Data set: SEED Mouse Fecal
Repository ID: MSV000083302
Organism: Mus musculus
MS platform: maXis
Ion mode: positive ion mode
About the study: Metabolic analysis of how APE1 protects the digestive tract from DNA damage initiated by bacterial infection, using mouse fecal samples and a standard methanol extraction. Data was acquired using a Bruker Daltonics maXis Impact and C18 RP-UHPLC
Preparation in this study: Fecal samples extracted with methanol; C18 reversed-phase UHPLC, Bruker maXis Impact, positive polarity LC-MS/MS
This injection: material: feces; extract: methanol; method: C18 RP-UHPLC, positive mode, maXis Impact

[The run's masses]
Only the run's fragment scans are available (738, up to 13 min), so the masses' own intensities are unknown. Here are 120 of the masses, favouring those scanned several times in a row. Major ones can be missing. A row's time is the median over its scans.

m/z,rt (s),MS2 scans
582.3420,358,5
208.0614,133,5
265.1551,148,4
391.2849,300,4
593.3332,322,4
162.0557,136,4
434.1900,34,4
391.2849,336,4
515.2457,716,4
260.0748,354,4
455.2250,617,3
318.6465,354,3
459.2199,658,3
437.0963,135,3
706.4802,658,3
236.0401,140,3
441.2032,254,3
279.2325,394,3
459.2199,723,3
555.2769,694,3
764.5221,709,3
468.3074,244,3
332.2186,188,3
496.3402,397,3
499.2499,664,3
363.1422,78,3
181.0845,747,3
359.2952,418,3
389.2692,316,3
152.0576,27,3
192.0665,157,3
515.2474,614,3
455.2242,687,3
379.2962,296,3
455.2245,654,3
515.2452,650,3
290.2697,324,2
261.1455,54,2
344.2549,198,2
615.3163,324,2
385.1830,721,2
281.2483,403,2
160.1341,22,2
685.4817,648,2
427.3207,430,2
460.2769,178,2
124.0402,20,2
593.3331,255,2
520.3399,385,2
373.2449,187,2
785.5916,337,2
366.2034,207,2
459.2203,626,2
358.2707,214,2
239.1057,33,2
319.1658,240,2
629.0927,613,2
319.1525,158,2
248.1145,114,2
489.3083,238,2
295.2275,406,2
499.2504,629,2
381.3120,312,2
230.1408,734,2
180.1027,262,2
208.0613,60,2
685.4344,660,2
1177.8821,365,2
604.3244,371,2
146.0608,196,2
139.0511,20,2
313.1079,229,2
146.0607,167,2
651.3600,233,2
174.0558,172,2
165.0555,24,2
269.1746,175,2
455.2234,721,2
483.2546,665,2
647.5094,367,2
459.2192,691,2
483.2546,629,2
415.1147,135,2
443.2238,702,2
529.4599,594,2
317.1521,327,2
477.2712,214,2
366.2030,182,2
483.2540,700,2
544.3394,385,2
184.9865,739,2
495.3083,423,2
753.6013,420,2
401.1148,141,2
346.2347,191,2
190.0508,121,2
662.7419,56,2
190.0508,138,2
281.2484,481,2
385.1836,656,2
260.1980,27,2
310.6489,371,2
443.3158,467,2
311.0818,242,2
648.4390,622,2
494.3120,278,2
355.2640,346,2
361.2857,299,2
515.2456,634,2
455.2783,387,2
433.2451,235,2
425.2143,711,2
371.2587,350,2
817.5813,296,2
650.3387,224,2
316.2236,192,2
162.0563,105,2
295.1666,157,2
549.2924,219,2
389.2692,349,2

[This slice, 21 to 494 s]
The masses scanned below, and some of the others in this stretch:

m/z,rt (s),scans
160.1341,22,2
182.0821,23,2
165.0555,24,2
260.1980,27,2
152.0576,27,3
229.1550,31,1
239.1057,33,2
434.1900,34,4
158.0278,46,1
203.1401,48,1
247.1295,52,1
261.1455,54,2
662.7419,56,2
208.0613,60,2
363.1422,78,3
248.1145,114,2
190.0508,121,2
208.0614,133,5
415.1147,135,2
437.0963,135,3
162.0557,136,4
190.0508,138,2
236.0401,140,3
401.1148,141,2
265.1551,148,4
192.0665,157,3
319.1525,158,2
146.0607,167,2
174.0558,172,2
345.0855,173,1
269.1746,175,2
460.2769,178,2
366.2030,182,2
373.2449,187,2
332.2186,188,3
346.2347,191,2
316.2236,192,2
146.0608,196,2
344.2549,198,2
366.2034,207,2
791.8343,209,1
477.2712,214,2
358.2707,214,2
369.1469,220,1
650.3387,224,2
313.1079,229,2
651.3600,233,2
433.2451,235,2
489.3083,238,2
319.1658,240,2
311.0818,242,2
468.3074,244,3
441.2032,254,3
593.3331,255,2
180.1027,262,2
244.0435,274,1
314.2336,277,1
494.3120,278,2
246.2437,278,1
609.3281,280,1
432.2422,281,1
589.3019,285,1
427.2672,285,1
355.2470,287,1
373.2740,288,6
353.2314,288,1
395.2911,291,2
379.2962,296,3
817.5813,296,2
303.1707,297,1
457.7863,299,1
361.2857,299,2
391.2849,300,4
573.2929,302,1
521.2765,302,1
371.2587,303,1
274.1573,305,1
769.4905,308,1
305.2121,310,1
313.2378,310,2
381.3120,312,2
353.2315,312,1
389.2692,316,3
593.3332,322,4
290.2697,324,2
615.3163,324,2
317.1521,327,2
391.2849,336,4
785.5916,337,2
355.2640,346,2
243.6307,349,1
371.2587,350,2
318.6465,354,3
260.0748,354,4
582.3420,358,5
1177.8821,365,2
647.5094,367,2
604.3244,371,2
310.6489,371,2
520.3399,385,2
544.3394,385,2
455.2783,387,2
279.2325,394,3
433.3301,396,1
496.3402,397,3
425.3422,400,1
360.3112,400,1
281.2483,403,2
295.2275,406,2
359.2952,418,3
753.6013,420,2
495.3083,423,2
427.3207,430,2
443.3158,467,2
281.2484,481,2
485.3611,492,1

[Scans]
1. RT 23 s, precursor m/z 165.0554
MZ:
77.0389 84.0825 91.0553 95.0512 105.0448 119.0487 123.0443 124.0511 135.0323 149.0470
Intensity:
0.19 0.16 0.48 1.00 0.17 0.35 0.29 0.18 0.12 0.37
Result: Neutral losses: C2H2O to 123.0443, C2H2O3 to 91.0553. Fragments with one fitting formula: 91.0553 C7H7+, 77.0389 C6H5+.

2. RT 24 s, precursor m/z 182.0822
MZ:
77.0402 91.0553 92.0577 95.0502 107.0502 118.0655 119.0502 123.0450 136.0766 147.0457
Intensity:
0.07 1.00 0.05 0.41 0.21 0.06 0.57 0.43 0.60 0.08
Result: [M+H]+ of Tyrosine (C9H11NO3); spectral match. NC(Cc1ccc(O)cc1)C(=O)O. Class: Carboxylic acids and derivatives.
Peak assignments:
  77.0402 = C6H5+ phenyl
  91.0553 = C7H7+ benzyl/tropylium
  95.0502 = C6H7O+ (piece *c1ccc(O)cc1)
  107.0502 = C7H7O+ hydroxybenzyl
  118.0655 = C8H8N+
  119.0502 = C8H7O+
  123.0450 = C7H7O2+
  136.0766 = C8H10NO+ tyrosine immonium
  147.0457 = C9H7O2+

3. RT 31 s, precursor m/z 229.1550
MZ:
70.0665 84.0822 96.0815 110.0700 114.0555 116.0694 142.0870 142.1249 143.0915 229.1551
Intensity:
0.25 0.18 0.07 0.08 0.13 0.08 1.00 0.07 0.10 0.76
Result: [M]+ of C11H21N2O3; best candidate, uncertain: Tmap, CC(C(=O)N1CCCC1C(=O)[O-])[N+](C)(C)C.
Peak assignments:
  70.0665 = C4H8N+
  84.0822 = C5H10N+
  96.0815 = C6H10N+
  114.0555 = C5H8NO2+
  142.0870 = C7H12NO2+
  229.1551 = precursor
Candidates, with the chance of each:
  Tmap, CC(C(=O)N1CCCC1C(=O)[O-])[N+](C)(C)C as [M]+ 61%
  C[N+](C)(C)CCC(=O)N1CCCC1C(=O)O as [M]+ (in silico) 3%
  other 36%

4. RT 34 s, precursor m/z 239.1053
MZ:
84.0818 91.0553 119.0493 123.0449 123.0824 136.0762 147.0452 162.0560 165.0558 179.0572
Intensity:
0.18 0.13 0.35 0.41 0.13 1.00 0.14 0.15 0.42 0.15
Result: [M+H]+ of C11H14N2O4; a weak lead is Gly-Tyr, NCC(=O)NC(Cc1ccc(O)cc1)C(=O)O or something close to it.
Peak assignments:
  84.0818 = C5H10N+
  91.0553 = C7H7+
  119.0493 = C8H7O+
  123.0449 = C7H7O2+
  123.0824 = C8H11O+
  136.0762 = C8H10NO+
  147.0452 = C9H7O2+
  162.0560 = C9H8NO2+
  165.0558 = C9H9O3+

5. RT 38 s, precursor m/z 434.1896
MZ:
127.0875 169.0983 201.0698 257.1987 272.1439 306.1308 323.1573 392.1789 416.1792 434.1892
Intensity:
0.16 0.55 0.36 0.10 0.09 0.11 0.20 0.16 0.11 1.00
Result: Ion C17H32N5O4S2+, likely [M+H]+ of C17H31N5O4S2; structure open. Likely class: Carboxylic acids and derivatives.
Peak assignments:
  127.0875 = C6H11N2O+
  169.0983 = C8H13N2O2+
  257.1987 = C12H25N4O2+
  272.1439 = C12H22N3O2S+
  392.1789 = C15H30N5O3S2+
  416.1792 = C17H30N5O3S2+
  434.1892 = precursor

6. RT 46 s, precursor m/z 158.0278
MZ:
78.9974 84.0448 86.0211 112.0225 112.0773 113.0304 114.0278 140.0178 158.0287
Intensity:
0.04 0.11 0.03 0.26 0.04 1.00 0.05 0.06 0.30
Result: Likely Cc1ncsc1CC(=O)O (C6H7NO2S, [M+H]+).
Peak assignments:
  84.0448 = C4H6NO+
  112.0225 = C5H6NS+
  140.0178 = C6H6NOS+
  158.0287 = precursor
Candidates for C6H7NO2S [M+H]+, with the chance of each:
  Cc1ncsc1CC(=O)O 73%
  other 27%

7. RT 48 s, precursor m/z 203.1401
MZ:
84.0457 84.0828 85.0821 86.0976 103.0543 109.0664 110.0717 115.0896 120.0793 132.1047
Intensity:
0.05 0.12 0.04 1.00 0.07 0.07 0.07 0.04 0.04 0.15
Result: Ion C9H19N2O3+, likely [M+H]+ of C9H18N2O3; structure open. Likely class: Carboxylic acids and derivatives. A better scan would help confirm this.
Peak assignments:
  84.0457 = C4H6NO+
  86.0976 = C5H12N+
  103.0543 = C8H7+
  109.0664 = C7H9O+
Candidates for C9H18N2O3 [M+H]+, with the chance of each:
  Ala-Ile, CCC(C)C(NC(=O)C(C)N)C(=O)O 11%
  Ala-Leu, CC(C)CC(NC(=O)C(C)N)C(=O)O 3%
  other 86%

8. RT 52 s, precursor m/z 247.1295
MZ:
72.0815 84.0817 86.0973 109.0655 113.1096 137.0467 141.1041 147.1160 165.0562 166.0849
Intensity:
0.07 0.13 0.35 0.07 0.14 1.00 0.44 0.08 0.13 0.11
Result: Ion C10H19N2O5+, likely [M+H]+ of C10H18N2O5; structure open. A better scan would help confirm this.
Peak assignments:
  72.0815 = C4H10N+
  84.0817 = C5H10N+
  86.0973 = C5H12N+
  109.0655 = C7H9O+
  141.1041 = C7H13N2O+
  165.0562 = C9H9O3+
Candidates for C10H18N2O5 [M+H]+, with the chance of each:
  aspartylleucine, CC(C)CC(NC(=O)C(N)CC(=O)O)C(=O)O 15%
  Asp-Ile, CCC(C)C(NC(=O)C(N)CC(=O)O)C(=O)O 5%
  Leu-Asp, CC(C)CC(N)C(=O)NC(CC(=O)O)C(=O)O 3%
  2-[(2-amino-3-carboxypropanoyl)amino]hexanoic acid, CCCCC(NC(=O)C(N)CC(=O)O)C(=O)O 3%
  beta-Aspartylleucine, CC(C)CC(NC(=O)CC(N)C(=O)O)C(=O)O 3%
  other 71%

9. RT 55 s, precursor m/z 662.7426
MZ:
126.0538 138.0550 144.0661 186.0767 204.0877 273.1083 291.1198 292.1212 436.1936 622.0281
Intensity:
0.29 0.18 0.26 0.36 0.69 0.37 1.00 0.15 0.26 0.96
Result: Fragments with one fitting formula: 144.0661 C6H10NO3+.

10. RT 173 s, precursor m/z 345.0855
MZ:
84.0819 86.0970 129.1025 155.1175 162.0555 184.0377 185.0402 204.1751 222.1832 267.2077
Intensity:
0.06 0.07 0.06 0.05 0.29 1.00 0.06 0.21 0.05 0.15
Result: Ion formula probably C18H14N2NaO4+. Another ion of the same compound would help confirm this.
Peak assignments:
  162.0555 = C9H8NO2+
  184.0377 = C9H7NNaO2+

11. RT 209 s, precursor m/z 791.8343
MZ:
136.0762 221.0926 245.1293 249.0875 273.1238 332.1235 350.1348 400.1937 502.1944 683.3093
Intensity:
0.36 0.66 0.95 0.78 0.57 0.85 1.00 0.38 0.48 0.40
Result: No confident match or formula.

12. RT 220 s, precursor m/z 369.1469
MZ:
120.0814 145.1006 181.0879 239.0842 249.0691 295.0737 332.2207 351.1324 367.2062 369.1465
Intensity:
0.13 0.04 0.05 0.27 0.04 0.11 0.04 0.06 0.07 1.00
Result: Fragments with one fitting formula: 120.0814 C8H10N+.

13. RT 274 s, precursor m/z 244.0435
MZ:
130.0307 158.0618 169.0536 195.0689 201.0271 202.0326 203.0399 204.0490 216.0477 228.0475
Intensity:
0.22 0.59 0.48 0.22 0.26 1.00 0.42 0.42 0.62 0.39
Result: C13H10NO2S+ fits the precursor's mass; [M+H]+ of C13H9NO2S. Structure not assigned.
Peak assignments:
  158.0618 = C10H8NO+
  169.0536 = C11H7NO+•
  195.0689 = C13H9NO+•
  201.0271 = C11H7NOS+•
  202.0326 = C11H8NOS+
  203.0399 = C11H9NOS+•
  216.0477 = C12H10NOS+

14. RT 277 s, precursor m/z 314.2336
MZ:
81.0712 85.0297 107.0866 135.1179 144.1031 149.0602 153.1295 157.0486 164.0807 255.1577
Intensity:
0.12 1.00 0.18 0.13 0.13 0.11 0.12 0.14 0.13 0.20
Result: Composition C17H32NO4+; not identified further. Likely class: Fatty Acyls.
Peak assignments:
  81.0712 = C6H9+
  85.0297 = C4H5O2+
  107.0866 = C8H11+
  135.1179 = C10H15+
  144.1031 = C7H14NO2+
  149.0602 = C9H9O2+
  153.1295 = C10H17O+

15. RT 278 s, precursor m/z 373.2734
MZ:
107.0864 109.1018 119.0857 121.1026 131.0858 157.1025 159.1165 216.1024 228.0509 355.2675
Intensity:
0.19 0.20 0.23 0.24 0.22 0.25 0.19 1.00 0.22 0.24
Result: Composition C24H37O3+; not identified further.
Peak assignments:
  107.0864 = C8H11+
  109.1018 = C8H13+
  119.0857 = C9H11+
  121.1026 = C9H13+
  131.0858 = C10H11+
  157.1025 = C12H13+
  355.2675 = C24H35O2+
Candidates for C24H40O5 [M+H-2H2O]+, with the chance of each:
  cholic acid, CC(CCC(=O)O)C1CCC2C3C(O)CC4CC(O)CCC4(C)C3CC(O)C12C 14%
  other 86%

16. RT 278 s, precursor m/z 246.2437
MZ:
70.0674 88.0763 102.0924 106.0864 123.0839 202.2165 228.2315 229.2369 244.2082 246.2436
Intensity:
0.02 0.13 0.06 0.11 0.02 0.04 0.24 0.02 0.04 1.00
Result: Ion formula probably C14H32NO2+. A better scan would help confirm this.
Peak assignments:
  88.0763 = C4H10NO+
  102.0924 = C5H12NO+
  106.0864 = C4H12NO2+
  202.2165 = C12H28NO+
  246.2436 = precursor
Candidates for C14H28O2 [M+NH4]+, with the chance of each:
  Myristic acid, CCCCCCCCCCCCCC(=O)O 27%
  other 73%

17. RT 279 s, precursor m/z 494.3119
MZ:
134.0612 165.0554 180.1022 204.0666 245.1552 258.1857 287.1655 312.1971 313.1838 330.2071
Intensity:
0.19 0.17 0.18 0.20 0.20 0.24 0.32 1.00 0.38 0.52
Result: Ion C27H44NO7+, likely [M+H]+ of C27H43NO7; structure open. A better scan would help confirm this.
Peak assignments:
  134.0612 = C8H8NO+
  165.0554 = C9H9O3+
  180.1022 = C10H14NO2+
  204.0666 = C11H10NO3+
  245.1552 = C16H21O2+
  258.1857 = C17H24NO+
  287.1655 = C18H23O3+
  312.1971 = C17H28O5+•
  330.2071 = C20H28NO3+

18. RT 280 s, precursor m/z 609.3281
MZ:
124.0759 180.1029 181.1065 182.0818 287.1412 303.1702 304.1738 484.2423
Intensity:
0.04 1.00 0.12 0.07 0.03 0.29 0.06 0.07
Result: Ion C33H45N4O7+, likely [M+H]+ of C33H44N4O7; structure open. Likely class: Tetrapyrroles and derivatives.
Peak assignments:
  124.0759 = C7H10NO+
  180.1029 = C10H14NO2+
  182.0818 = C9H12NO3+

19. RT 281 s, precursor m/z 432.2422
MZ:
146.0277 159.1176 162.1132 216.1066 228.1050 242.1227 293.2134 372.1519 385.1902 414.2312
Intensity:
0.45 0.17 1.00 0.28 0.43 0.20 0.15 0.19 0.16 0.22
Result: Ion formula probably C21H38NO6S+. A better scan would help confirm this.
Peak assignments:
  146.0277 = C5H8NO2S+
  159.1176 = C12H15+
  162.1132 = C7H16NO3+
  216.1066 = C10H18NO2S+
  242.1227 = C12H20NO2S+
  293.2134 = C18H29O3+
  414.2312 = C21H36NO5S+

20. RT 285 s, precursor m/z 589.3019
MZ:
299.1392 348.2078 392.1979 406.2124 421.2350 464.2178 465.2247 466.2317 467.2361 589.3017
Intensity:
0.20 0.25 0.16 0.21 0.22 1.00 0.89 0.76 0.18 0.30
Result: Ion C33H41N4O6+, likely [M+H]+ of C33H40N4O6; structure open. Likely class: Tetrapyrroles and derivatives.
Peak assignments:
  348.2078 = C22H26N3O+
  392.1979 = C23H26N3O3+
  421.2350 = C22H33N2O6+
  464.2178 = C26H30N3O5+
  466.2317 = C30H30N2O3+•
  589.3017 = precursor
Candidates for C33H40N4O6 [M+H]+, with the chance of each:
  CC=C1C(=CC2=NC(=Cc3[nH]c(CC4NC(=O)C(CC)=C4C)c(C)c3CCC(=O)O)C(CCC(=O)O)=C2C)NC(=O)C1C (in silico) 13%
  other 87%

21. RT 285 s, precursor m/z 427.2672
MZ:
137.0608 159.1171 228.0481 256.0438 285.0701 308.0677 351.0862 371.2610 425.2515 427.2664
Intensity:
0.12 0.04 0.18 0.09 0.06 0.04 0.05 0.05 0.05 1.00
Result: Unassigned.

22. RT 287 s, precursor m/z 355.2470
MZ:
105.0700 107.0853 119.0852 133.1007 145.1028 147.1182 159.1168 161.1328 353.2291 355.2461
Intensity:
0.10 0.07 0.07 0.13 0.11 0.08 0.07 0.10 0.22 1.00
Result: Fragments with one fitting formula: 147.1182 C11H15+, 145.1028 C11H13+.

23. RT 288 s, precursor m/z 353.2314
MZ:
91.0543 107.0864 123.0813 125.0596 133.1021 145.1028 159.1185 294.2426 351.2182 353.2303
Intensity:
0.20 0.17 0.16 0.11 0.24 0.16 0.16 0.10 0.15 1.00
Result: Fragments with one fitting formula: 159.1185 C12H15+, 145.1028 C11H13+, 133.1021 C10H13+, 107.0864 C8H11+, 91.0543 C7H7+.

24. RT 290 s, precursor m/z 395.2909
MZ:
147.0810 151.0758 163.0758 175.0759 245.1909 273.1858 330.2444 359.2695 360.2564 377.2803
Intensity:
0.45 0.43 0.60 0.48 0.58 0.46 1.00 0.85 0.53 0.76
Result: Ion C22H39N2O4+, likely [M+H]+ of C22H38N2O4; structure open. A better scan would help confirm this.
Peak assignments:
  147.0810 = C10H11O+
  151.0758 = C9H11O2+
  163.0758 = C10H11O2+
  175.0759 = C11H11O2+
  245.1909 = C17H25O+
  330.2444 = C21H32NO2+
  359.2695 = C22H35N2O2+
  360.2564 = C22H34NO3+
  377.2803 = C22H37N2O3+

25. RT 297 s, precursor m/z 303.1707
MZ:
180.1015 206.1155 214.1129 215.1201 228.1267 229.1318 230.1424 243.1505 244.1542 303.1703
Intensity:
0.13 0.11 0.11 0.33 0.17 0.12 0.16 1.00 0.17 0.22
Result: [M+H]+ of C17H22N2O3; a weak lead is CCC1=C(C)C(=O)NC1=Cc1[nH]c(C)c(CCC(=O)O)c1C or something close to it. Likely class: Tetrapyrroles and derivatives.
Peak assignments:
  214.1129 = C13H14N2O+•
  215.1201 = C13H15N2O+
  228.1267 = C14H16N2O+•
  230.1424 = C14H18N2O+•
  243.1505 = C15H19N2O+
  303.1703 = precursor
Candidates for C17H22N2O3 [M+H]+, with the chance of each:
  CCC1=C(C)C(=O)NC1=Cc1[nH]c(C)c(CCC(=O)O)c1C 20%
  CCC1=C(CC)C(=Cc2[nH]cc(CCC(=O)O)c2C)NC1=O 4%
  CCC1=C(C)C(=O)NC1=Cc1cc(C)c(CCCC(=O)O)[nH]1 3%
  other 73%

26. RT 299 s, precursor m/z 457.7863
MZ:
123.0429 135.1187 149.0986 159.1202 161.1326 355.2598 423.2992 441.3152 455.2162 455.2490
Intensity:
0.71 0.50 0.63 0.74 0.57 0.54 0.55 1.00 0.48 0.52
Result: Fragments with one fitting formula: 135.1187 C10H15+.

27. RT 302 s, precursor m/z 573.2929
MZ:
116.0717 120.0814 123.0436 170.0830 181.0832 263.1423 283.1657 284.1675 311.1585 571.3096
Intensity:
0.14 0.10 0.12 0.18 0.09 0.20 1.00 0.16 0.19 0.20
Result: Fragments with one fitting formula: 120.0814 C8H10N+, 116.0717 C5H10NO2+.

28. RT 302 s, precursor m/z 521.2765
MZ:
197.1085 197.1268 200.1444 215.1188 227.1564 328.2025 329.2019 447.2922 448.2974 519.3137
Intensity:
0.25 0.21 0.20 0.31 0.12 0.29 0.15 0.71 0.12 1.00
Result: Not annotated.

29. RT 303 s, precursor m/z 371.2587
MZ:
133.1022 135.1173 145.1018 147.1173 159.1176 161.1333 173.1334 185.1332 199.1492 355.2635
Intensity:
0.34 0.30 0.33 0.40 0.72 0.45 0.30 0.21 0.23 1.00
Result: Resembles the [M+H-2H2O]+ spectrum of Muricholic acid (CC(CCC(=O)O)C1CCC2C3C(O)C(O)C4CC(O)CCC4(C)C3CCC12C, m/z 373.2737); the precursor differs by -H2. 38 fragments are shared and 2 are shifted. Ion formula C24H35O3+.
Peak assignments:
  133.1022 = C10H13+
  135.1173 = C10H15+
  145.1018 = C11H13+
  147.1173 = C11H15+
  159.1176 = C12H15+
  161.1333 = C12H17+
  173.1334 = C13H17+
  185.1332 = C14H17+
  199.1492 = C15H19+

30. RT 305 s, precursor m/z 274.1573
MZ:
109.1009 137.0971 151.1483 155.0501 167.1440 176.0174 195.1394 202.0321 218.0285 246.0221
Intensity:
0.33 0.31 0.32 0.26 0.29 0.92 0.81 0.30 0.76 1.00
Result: Unknown.

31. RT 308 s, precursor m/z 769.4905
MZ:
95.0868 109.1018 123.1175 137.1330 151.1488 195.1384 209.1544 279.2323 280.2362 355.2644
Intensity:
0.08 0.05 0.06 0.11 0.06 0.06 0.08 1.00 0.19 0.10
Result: Fragments with one fitting formula: 151.1488 C11H19+, 137.1330 C10H17+, 123.1175 C9H15+, 109.1018 C8H13+, 95.0868 C7H11+.

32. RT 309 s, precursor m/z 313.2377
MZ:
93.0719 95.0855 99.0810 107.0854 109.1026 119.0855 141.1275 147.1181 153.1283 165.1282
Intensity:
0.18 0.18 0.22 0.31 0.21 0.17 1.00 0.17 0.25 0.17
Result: Composition C18H33O4+; not identified further.
Peak assignments:
  95.0855 = C7H11+
  99.0810 = C6H11O+
  107.0854 = C8H11+
  109.1026 = C8H13+
  119.0855 = C9H11+
  141.1275 = C9H17O+
  147.1181 = C11H15+
  153.1283 = C10H17O+
  165.1282 = C11H17O+

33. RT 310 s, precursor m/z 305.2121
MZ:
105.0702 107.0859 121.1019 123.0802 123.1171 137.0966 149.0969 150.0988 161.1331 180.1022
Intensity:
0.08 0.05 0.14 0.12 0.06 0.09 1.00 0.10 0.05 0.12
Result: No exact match. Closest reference: 5'-Carboxy-alpha-chromanol, Cc1c(C)c2c(c(C)c1O)CCC(C)(CCCC(C)C(=O)O)O2 ([M+H]+ 321.2060), shifted by -15.9949 (-O). 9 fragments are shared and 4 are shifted. Likely C19H28O3, observed as [M+H]+. Treat the relationship as a lead only.
Peak assignments:
  105.0702 = C8H9+
  107.0859 = C8H11+
  121.1019 = C9H13+
  123.0802 = C8H11O+
  123.1171 = C9H15+
  137.0966 = C9H13O+
  149.0969 = C10H13O+

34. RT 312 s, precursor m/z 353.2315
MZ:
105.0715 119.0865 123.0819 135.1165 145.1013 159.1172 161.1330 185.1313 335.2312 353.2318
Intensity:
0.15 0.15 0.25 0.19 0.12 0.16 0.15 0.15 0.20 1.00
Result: Ion formula probably C20H33O5+.

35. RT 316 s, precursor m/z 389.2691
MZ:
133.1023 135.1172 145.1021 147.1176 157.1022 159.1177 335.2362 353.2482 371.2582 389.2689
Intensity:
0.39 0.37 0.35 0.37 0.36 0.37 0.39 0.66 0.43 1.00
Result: [M+H]+ of C24H36O4; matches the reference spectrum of C(CC(C)C1CCC2C3CC(=O)C4CC(=O)CCC4(C)C3CCC12C)C(=O)O.
Peak assignments:
  133.1023 = C10H13+
  135.1172 = C10H15+
  145.1021 = C11H13+
  147.1176 = C11H15+
  157.1022 = C12H13+
  159.1177 = C12H15+
  353.2482 = C24H33O2+
  371.2582 = C24H35O3+
  389.2689 = precursor

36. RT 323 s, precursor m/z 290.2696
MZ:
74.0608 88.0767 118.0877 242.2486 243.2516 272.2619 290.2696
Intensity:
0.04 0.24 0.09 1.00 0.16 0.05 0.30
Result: Ion C16H36NO3+, likely [M+H]+ of C16H35NO3; structure open. Likely class: Organonitrogen compounds.
Peak assignments:
  88.0767 = C4H10NO+
  118.0877 = C5H12NO2+
  242.2486 = C15H32NO+
  272.2619 = C16H34NO2+
  290.2696 = precursor
Candidates for C16H35NO3 [M+H]+, with the chance of each:
  N,N-bis(2-hydroxyethyl)dodecan-1-amine oxide, CCCCCCCCCCCC[N+]([O-])(CCO)CCO 46%
  other 54%

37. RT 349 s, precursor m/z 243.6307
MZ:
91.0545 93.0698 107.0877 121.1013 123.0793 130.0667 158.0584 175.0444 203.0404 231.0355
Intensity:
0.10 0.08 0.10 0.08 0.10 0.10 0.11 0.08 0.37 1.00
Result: Unassigned.

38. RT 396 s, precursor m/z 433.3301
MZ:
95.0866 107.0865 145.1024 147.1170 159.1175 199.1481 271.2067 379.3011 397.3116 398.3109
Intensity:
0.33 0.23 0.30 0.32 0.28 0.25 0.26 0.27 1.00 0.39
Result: Composition C27H45O4+; not identified further. Likely class: Steroids and steroid derivatives.
Peak assignments:
  95.0866 = C7H11+
  107.0865 = C8H11+
  145.1024 = C11H13+
  147.1170 = C11H15+
  159.1175 = C12H15+
  199.1481 = C15H19+
  271.2067 = C19H27O+
  379.3011 = C27H39O+
  397.3116 = C27H41O2+
Candidates, with the chance of each:
  3beta,4beta-dihydroxycholest-5-en-26-oate, CC(CCCC(C)C1CCC2C3CC=C4C(O)C(O)CCC4(C)C3CCC12C)C(=O)O as [M+H]+ 5%
  trihydroxycholestanoic acid, CC(CCCC(C)C1CCC2C3C(O)CC4CC(O)CCC4(C)C3CC(O)C12C)C(=O)O as [M+H-H2O]+ 4%
  CC(CCCC(C)C1CC(O)C2C3C(O)CC4CC(O)CCC4(C)C3CCC12C)C(=O)O as [M+H-H2O]+ 3%
  CC(CCCC(C)C1C(O)CC2C3C(O)CC4CC(O)CCC4(C)C3CCC21C)C(=O)O as [M+H-H2O]+ 3%
  other 85%

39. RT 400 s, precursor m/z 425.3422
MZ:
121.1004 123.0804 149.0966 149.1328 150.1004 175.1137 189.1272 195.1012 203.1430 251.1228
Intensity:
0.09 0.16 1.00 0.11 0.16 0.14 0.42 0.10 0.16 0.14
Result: Composition C29H45O2+; not identified further.
Peak assignments:
  123.0804 = C8H11O+
  149.0966 = C10H13O+
  149.1328 = C11H17+
  175.1137 = C12H15O+
  189.1272 = C13H17O+
  203.1430 = C14H19O+

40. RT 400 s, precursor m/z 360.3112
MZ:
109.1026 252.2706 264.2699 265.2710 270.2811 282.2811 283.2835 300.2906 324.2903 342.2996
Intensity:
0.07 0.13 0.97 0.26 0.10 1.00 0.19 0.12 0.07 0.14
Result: Composition C20H42NO4+; not identified further.
Peak assignments:
  109.1026 = C8H13+
  252.2706 = C17H34N+
  264.2699 = C18H34N+
  270.2811 = C17H36NO+
  282.2811 = C18H36NO+
  300.2906 = C18H38NO2+
  324.2903 = C20H38NO2+

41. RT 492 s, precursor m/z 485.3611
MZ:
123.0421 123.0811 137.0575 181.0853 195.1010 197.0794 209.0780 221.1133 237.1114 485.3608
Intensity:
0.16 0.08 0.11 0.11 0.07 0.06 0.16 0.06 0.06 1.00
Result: Ion C29H50NaO4+, likely [M+Na]+ of C29H50O4; structure open. Likely class: Prenol lipids. Another ion of the same compound would help confirm this.
Peak assignments:
  123.0421 = C5H8NaO2+
  123.0811 = C8H11O+
  137.0575 = C6H10NaO2+
  181.0853 = C8H14NaO3+
  195.1010 = C9H16NaO3+
  197.0794 = C8H14NaO4+
  237.1114 = C11H18NaO4+
  485.3608 = precursor

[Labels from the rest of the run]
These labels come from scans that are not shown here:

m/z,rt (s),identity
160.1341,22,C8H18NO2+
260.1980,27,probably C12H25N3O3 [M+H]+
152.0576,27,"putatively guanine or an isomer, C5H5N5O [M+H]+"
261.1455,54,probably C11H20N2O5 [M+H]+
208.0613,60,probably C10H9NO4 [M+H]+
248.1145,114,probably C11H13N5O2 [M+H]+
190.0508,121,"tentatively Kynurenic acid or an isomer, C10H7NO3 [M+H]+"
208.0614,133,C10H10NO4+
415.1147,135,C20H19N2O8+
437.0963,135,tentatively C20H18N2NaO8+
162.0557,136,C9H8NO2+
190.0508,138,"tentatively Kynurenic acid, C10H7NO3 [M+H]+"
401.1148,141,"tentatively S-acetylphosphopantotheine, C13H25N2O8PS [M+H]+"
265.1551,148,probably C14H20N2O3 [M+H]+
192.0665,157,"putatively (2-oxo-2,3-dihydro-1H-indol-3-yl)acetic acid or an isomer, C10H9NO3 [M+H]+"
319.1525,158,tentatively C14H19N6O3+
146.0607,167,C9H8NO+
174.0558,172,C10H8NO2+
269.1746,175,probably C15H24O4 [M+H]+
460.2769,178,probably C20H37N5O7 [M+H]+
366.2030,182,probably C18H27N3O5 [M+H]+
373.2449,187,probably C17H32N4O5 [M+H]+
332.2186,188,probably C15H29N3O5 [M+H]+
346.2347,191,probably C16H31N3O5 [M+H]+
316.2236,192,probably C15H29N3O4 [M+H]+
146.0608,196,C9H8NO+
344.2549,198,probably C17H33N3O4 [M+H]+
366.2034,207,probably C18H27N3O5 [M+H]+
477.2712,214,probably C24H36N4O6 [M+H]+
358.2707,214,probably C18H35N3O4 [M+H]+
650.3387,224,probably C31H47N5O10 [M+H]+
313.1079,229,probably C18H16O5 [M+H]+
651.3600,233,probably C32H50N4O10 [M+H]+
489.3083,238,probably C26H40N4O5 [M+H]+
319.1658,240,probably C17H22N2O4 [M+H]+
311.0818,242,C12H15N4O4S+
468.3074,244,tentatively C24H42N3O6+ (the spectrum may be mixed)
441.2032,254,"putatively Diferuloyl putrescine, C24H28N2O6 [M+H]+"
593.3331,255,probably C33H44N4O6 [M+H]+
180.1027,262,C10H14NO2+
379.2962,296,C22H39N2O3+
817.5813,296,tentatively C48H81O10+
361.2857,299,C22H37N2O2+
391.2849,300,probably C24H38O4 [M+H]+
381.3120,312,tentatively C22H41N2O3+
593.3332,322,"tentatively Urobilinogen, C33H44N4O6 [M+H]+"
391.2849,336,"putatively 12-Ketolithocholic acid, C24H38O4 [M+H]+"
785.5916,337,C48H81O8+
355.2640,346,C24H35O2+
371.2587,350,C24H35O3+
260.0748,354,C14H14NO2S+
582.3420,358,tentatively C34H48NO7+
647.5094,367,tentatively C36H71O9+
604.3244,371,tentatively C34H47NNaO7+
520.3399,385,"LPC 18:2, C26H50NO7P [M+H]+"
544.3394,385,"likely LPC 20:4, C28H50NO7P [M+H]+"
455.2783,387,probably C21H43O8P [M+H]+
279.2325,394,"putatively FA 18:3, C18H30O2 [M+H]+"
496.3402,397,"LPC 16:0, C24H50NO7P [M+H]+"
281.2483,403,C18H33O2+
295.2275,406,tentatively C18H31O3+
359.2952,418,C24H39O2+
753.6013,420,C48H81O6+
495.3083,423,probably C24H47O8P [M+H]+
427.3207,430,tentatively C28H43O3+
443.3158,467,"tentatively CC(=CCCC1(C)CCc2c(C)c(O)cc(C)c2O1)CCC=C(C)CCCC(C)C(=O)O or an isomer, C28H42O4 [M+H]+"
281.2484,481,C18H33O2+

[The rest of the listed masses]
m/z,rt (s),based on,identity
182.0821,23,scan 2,"putatively Tyrosine, C9H11NO3 [M+H]+"
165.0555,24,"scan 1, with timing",probably [M+H-NH3]+ of the molecule that gives 182.0821 (putatively Tyrosine)
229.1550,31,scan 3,"tentatively Tmap, C11H21N2O3 [M]+"
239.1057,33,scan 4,"tentatively Gly-Tyr or an isomer, C11H14N2O4 [M+H]+"
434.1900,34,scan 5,probably C17H31N5O4S2 [M+H]+
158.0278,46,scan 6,"likely Cc1ncsc1CC(=O)O, C6H7NO2S [M+H]+"
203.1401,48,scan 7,probably C9H18N2O3 [M+H]+
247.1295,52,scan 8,probably C10H18N2O5 [M+H]+
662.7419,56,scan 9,not assigned
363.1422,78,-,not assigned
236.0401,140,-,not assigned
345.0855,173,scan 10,tentatively C18H14N2NaO4+
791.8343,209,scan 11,not assigned
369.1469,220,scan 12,not assigned
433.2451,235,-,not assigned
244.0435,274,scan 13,probably C13H9NO2S [M+H]+
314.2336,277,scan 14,C17H32NO4+
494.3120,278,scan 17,probably C27H43NO7 [M+H]+
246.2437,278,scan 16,tentatively C14H32NO2+
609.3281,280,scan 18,probably C33H44N4O7 [M+H]+
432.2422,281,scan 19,tentatively C21H38NO6S+
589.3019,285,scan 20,probably C33H40N4O6 [M+H]+
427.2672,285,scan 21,not assigned
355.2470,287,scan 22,not assigned
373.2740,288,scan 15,C24H37O3+
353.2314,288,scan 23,not assigned
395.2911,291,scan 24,probably C22H38N2O4 [M+H]+
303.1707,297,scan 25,"tentatively CCC1=C(C)C(=O)NC1=Cc1[nH]c(C)c(CCC(=O)O)c1C or an isomer, C17H22N2O3 [M+H]+"
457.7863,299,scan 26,not assigned
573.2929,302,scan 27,not assigned
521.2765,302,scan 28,not assigned
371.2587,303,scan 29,C24H35O3+
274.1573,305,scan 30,not assigned
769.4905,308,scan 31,not assigned
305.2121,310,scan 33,probably C19H28O3 [M+H]+
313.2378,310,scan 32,C18H33O4+
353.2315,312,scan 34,tentatively C20H33O5+
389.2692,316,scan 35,"putatively CC(CCC(=O)O)C1CCC2C3CC(=O)C4CC(=O)CCC4(C)C3CCC12C, C24H36O4 [M+H]+"
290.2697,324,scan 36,probably C16H35NO3 [M+H]+
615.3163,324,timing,probably [M+Na]+ of the molecule that gives 593.3332 (tentatively Urobilinogen)
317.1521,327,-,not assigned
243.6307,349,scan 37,not assigned
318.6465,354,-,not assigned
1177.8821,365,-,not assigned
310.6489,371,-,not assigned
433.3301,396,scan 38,C27H45O4+
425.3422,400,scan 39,C29H45O2+
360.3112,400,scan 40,C20H42NO4+
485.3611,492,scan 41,probably C29H50O4 [M+Na]+

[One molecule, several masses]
- At 23 s, 2 masses probably come from one molecule, putatively Tyrosine (C9H11NO3): 182.0821 [M+H]+ and 165.0555 [M+H-NH3]+.
- At 322 s, 2 masses probably come from one molecule, tentatively Urobilinogen (C33H44N4O6): 593.3332 [M+H]+ and 615.3163 [M+Na]+.